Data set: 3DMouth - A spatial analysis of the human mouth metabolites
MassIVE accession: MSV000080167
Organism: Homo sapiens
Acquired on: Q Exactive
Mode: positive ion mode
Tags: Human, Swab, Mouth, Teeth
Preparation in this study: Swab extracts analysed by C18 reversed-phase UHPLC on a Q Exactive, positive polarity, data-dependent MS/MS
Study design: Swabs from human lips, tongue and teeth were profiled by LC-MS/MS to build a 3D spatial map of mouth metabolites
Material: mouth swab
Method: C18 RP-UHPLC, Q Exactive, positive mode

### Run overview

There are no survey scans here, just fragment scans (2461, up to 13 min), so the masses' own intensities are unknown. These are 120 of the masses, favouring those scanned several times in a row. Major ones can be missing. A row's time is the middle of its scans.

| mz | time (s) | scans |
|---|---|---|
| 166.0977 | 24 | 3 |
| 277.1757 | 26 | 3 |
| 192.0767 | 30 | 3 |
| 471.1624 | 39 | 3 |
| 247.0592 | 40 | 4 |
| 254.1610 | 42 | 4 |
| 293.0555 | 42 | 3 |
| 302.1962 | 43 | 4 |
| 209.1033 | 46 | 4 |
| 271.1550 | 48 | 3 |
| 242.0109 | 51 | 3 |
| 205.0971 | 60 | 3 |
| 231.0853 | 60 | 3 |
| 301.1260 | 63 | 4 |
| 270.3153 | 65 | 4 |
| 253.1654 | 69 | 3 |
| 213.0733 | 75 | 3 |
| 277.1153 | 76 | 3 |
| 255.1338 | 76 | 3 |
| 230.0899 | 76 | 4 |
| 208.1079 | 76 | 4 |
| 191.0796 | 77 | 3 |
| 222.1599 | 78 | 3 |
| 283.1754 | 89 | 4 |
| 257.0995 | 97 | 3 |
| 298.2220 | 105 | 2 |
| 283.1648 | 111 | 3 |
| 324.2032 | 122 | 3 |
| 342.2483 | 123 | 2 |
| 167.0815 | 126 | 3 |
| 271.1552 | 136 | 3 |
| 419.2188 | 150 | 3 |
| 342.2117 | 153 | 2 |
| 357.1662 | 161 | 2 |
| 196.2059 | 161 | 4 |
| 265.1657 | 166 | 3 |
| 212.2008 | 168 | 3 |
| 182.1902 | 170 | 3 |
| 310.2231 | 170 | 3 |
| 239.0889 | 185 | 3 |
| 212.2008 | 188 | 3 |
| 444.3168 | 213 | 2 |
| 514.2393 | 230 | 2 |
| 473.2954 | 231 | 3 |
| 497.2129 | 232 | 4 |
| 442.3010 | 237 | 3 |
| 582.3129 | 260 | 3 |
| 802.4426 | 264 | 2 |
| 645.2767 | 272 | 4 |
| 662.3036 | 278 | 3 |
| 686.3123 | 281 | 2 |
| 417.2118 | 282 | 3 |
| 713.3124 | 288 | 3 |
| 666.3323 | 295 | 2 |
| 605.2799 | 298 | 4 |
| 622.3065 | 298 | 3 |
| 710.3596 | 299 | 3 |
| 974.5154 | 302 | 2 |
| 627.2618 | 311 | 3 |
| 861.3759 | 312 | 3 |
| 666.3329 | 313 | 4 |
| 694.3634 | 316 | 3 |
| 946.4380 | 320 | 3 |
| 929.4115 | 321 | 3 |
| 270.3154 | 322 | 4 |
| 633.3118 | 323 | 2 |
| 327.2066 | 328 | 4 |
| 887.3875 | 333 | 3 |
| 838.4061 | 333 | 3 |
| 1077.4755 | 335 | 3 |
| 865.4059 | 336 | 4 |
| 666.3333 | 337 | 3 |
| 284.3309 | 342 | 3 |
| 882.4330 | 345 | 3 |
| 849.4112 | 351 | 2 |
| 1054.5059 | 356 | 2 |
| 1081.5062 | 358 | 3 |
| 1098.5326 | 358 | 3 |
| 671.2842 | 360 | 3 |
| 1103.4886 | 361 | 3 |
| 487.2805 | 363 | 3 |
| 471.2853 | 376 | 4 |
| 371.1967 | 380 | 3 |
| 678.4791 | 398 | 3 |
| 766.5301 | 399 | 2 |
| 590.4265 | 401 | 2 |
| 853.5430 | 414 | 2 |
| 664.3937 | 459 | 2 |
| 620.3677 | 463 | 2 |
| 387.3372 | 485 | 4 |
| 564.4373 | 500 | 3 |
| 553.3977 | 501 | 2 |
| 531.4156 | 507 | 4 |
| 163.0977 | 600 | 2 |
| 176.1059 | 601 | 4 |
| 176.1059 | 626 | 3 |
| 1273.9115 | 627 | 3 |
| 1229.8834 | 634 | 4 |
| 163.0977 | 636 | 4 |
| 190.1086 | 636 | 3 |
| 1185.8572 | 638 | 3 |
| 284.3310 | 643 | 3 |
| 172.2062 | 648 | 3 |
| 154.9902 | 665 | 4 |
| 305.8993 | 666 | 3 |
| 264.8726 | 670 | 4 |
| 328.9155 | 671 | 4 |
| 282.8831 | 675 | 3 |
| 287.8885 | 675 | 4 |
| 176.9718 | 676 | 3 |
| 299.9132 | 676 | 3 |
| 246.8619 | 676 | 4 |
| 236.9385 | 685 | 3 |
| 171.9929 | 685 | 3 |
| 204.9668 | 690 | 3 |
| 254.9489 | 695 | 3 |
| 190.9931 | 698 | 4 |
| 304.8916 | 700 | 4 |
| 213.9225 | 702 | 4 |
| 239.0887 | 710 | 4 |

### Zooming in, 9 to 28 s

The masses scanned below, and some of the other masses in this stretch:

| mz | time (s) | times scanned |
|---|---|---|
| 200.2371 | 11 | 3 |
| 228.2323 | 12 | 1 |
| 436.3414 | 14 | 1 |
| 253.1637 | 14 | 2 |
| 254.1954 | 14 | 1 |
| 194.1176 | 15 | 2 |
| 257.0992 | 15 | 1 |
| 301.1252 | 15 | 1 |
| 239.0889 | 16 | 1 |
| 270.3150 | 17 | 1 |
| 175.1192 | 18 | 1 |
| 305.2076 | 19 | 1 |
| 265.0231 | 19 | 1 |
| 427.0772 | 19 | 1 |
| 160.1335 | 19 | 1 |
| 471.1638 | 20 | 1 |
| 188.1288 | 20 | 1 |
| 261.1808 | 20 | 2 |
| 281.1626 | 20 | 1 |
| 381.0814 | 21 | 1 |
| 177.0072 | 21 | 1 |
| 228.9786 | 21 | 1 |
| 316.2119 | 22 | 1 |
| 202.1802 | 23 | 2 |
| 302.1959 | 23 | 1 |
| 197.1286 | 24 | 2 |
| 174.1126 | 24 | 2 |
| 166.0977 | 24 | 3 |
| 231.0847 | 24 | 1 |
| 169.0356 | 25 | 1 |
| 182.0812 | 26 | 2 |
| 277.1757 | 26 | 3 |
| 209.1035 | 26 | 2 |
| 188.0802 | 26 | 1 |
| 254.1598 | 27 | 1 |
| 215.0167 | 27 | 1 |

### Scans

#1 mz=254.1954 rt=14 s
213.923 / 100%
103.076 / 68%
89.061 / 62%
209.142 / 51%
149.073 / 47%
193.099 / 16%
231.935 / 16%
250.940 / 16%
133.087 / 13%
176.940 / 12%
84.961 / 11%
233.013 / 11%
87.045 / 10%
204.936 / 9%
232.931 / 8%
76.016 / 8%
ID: Ion formula probably C11H28NO5+. Much of the strong signal is not assigned to this ion.

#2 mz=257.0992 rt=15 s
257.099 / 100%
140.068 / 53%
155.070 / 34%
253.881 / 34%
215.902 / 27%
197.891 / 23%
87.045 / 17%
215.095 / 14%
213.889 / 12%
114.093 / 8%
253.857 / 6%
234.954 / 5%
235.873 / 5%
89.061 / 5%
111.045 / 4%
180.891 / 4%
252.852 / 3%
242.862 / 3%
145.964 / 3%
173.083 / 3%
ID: Composition C10H18NaO6+; not identified further. This ion alone may not settle the call.

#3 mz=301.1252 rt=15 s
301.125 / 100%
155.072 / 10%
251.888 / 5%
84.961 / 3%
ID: Ion formula probably C12H22NaO7+. This scan alone may not settle the call.

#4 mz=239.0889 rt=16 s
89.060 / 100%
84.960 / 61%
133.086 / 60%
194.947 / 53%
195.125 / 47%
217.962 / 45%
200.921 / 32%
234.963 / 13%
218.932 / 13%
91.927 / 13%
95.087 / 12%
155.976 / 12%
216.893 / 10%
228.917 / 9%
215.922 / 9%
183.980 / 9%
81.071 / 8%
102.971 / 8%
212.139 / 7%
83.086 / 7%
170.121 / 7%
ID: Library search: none. No formula scored well. By mass alone: 95.087 C7H11+, 89.060 C4H9O2+, 83.086 C6H11+, 81.071 C6H9+.

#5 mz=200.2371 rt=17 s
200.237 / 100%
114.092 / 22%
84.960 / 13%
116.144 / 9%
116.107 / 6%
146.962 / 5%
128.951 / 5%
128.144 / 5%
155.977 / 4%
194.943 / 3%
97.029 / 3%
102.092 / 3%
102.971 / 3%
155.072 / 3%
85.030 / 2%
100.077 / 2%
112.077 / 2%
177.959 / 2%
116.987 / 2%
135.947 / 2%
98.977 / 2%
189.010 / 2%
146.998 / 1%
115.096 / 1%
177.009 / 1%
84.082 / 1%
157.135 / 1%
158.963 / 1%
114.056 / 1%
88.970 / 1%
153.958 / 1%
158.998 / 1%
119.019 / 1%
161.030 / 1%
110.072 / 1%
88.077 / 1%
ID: Ion formula probably C13H30N+.

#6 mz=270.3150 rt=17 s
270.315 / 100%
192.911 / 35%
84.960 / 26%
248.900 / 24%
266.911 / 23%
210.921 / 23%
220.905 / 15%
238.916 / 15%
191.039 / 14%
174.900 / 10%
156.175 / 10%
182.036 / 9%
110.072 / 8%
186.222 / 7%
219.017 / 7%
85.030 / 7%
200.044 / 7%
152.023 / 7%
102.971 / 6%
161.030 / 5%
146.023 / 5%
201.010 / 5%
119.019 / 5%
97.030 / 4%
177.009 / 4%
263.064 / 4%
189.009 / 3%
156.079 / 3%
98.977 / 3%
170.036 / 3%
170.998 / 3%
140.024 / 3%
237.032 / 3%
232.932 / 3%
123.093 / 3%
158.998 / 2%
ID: Composition C18H40N+; not identified further. This scan alone may not settle the call. Much of the strong signal is not assigned to this ion.

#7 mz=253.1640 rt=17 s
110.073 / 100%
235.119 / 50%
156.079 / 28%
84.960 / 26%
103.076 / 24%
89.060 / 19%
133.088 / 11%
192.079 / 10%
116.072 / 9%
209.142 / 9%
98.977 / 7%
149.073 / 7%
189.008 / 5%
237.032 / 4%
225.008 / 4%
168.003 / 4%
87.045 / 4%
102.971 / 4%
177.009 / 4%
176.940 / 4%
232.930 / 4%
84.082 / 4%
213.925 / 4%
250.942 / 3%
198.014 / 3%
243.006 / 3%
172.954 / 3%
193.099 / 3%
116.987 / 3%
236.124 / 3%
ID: Tentatively 2,5,8,11,14-Pentaoxahexadecan-16-ol, COCCOCCOCCOCCOCCO or a related isomer (C11H24O6, [M+H]+). This scan alone may not settle the call.
Candidates for C11H24O6 [M+H]+, with the chance of each:
  2,5,8,11,14-Pentaoxahexadecan-16-ol, COCCOCCOCCOCCOCCO, p=30%
  not listed, p=70%
Peaks:
  87.045: C4H7O2+
  89.060: C4H9O2+
  103.076: C5H11O2+

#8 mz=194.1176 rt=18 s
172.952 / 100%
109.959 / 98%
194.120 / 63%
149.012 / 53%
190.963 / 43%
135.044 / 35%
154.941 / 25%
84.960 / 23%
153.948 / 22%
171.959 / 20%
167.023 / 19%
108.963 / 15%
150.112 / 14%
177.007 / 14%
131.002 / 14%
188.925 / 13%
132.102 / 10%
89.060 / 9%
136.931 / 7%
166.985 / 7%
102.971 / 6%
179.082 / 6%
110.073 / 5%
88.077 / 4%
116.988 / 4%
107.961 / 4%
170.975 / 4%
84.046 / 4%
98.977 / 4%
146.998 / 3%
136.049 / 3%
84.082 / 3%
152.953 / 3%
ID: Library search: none. No formula scored well. Mass differences fit C3H9N to 135.044. By mass alone: 89.060 C4H9O2+.

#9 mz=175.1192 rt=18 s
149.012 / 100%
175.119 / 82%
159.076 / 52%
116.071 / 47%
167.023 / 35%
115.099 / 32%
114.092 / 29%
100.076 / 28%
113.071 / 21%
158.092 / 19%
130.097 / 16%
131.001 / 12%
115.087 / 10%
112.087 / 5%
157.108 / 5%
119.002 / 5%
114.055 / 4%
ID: Composition C6H15N4O2+; not identified further.

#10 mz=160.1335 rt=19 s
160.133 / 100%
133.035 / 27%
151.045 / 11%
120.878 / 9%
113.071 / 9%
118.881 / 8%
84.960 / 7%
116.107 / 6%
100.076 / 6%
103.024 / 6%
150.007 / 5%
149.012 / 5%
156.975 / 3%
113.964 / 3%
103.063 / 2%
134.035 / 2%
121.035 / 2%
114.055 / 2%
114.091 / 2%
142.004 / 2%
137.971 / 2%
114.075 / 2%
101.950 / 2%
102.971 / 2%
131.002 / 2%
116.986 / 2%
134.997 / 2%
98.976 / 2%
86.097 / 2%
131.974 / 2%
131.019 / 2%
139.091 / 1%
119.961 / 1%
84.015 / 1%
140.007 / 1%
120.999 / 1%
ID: Ion formula probably C8H18NO2+.

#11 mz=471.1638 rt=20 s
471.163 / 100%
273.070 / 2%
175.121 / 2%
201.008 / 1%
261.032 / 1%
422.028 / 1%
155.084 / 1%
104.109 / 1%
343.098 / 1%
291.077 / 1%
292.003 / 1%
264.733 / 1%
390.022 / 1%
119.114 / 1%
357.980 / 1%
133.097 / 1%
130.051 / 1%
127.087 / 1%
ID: Ion formula probably C20H32KO10+. This ion alone may not settle the call.

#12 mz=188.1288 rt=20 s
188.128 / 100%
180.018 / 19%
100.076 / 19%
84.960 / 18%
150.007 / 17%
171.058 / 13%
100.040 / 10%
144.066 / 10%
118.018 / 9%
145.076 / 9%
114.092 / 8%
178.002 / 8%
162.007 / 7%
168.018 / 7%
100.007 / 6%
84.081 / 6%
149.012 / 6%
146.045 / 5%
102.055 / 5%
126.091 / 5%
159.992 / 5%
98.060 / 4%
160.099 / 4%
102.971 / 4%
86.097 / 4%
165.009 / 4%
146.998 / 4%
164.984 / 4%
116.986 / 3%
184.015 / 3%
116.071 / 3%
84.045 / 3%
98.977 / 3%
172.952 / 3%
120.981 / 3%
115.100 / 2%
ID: Composition C9H18NO3+; not identified further. This scan alone may not settle the call.

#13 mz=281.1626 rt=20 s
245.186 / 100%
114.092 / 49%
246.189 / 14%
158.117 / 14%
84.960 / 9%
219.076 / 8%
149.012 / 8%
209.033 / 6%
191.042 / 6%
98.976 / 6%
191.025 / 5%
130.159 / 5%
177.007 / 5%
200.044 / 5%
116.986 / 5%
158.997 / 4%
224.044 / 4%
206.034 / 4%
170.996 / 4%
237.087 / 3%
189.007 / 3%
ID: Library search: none. No formula scored well. Mass differences fit HCl to 245.186. By mass alone: 130.159 C8H20N+.

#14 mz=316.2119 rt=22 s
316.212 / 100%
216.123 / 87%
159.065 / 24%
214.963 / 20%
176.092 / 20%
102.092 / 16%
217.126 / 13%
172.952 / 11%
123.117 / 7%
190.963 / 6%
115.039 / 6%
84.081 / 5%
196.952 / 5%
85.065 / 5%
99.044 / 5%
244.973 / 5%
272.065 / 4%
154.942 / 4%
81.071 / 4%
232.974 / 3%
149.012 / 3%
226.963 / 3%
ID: Tentatively COC(=O)CCC(=O)OCCN1C(C)(C)CC(O)CC1(C)C (C16H29NO5, [M+H]+).
Candidates for C16H29NO5 [M+H]+, with the chance of each:
  COC(=O)CCC(=O)OCCN1C(C)(C)CC(O)CC1(C)C, p=61%
  C=C(CC(=O)OC)OOCCN1C(C)(C)CC(O)CC1(C)C, p=6%
  COC(=O)CCC(=O)OCCN1C(C)(C)CCC(O)C1(C)C, p=3%
  not listed, p=30%
Peaks:
  81.071: C6H9+
  84.081: C5H10N+
  85.065: C5H9O+
  99.044: C5H7O2+
  102.092: C5H12NO+
  115.039: C5H7O3+
  123.117: C9H15+
  159.065: C7H11O4+
  176.092: C7H14NO4+
  216.123: C10H18NO4+
  316.212: precursor

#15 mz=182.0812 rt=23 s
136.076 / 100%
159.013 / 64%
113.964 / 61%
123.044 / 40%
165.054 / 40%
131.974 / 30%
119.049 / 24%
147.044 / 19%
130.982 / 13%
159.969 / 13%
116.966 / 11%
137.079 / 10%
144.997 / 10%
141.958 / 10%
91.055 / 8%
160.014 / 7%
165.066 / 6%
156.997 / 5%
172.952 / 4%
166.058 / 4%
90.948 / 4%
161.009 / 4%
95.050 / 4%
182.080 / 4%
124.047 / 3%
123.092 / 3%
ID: Likely Tyrosine, NC(Cc1ccc(O)cc1)C(=O)O (C9H11NO3, [M+H]+).
Candidates for C9H11NO3 [M+H]+, with the chance of each:
  Tyrosine, NC(Cc1ccc(O)cc1)C(=O)O, p=74%
  not listed, p=26%
Peaks:
  91.055: C7H7+ benzyl/tropylium
  119.049: C8H7O+ loss of CH5NO2
  123.044: C7H7O2+ loss of C2H5NO
  136.076: C8H10NO+ tyrosine immonium
  147.044: C9H7O2+ loss of H2O + NH3
  165.054: C9H9O3+ loss of NH3
  182.080: precursor

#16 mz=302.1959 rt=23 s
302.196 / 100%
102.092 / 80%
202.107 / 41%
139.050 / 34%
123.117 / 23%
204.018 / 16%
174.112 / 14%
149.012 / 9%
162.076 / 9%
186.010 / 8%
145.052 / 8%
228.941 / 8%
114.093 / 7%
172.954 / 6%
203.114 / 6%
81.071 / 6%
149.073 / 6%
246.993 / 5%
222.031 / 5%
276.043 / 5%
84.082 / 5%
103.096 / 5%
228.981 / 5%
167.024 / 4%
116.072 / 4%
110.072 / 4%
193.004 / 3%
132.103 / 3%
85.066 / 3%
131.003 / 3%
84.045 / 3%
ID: Ion formula probably C15H28NO5+.
Peaks:
  81.071: C6H9+
  84.082: C5H10N+
  102.092: C5H12NO+
  114.093: C6H12NO+
  116.072: C5H10NO2+
  123.117: C9H15+
  162.076: C6H12NO4+
  174.112: C8H16NO3+
  202.107: C9H16NO4+
  302.196: precursor

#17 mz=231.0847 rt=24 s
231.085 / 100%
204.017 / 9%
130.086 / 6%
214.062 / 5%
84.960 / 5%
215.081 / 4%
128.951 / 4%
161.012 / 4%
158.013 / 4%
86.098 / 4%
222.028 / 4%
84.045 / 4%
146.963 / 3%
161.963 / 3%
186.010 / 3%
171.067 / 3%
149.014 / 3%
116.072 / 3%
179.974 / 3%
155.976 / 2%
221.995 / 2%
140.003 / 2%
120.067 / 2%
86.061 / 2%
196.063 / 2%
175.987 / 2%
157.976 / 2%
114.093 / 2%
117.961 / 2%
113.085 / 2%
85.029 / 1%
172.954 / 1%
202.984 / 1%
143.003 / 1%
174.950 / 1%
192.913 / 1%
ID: Ion formula probably C9H12N4NaO2+. This ion alone may not settle the call.

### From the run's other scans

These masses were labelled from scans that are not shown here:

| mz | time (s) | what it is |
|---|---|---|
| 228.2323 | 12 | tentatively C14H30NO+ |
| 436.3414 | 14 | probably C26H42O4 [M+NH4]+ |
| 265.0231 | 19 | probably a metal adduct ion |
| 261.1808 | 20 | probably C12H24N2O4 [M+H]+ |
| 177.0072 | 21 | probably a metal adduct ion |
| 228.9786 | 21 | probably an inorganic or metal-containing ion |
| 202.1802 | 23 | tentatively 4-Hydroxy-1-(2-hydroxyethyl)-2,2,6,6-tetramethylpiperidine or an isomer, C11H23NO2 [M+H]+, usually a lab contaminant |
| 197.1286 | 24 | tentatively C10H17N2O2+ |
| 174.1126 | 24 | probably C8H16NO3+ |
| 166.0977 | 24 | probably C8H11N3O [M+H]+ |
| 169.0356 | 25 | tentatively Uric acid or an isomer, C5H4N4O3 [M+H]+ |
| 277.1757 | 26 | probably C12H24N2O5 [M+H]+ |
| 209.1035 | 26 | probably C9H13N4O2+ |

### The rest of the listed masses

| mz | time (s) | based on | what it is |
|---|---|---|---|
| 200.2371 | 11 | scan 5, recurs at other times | tentatively C13H30N+ (perhaps background, or a peak's tail) |
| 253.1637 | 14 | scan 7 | tentatively 2,5,8,11,14-Pentaoxahexadecan-16-ol or an isomer, C11H24O6 [M+H]+, usually a lab contaminant |
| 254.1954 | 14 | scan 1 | tentatively C11H28NO5+ (the spectrum may be mixed) |
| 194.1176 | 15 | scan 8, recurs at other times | no label (perhaps background, or a peak's tail) |
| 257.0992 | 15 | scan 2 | probably C10H18NaO6+ |
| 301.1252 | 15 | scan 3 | tentatively C12H22NaO7+ |
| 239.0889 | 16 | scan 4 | no label |
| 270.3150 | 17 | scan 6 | probably C18H40N+ (the spectrum may be mixed) |
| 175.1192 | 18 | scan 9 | probably C6H15N4O2+ |
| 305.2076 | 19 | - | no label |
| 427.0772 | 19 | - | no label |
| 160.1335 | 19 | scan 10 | tentatively C8H18NO2+ |
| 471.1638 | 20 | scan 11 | tentatively C20H32KO10+ |
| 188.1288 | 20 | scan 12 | probably C9H18NO3+ |
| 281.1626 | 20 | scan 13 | no label |
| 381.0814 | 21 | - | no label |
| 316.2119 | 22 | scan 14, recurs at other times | tentatively COC(=O)CCC(=O)OCCN1C(C)(C)CC(O)CC1(C)C, C16H29NO5 [M+H]+, usually a lab contaminant (perhaps background, or a peak's tail) |
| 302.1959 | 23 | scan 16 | tentatively C15H28NO5+ |
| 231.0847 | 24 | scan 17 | tentatively C9H12N4NaO2+ |
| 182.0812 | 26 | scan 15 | likely Tyrosine, C9H11NO3 [M+H]+ |
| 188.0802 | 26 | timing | probably [M+Na]+ of the molecule that gives 166.0977 (C8H11N3O) |
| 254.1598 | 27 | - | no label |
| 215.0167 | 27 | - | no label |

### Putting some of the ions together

- At 24 s, 2 masses probably come from one molecule, C8H11N3O: 166.0977 [M+H]+ and 188.0802 [M+Na]+.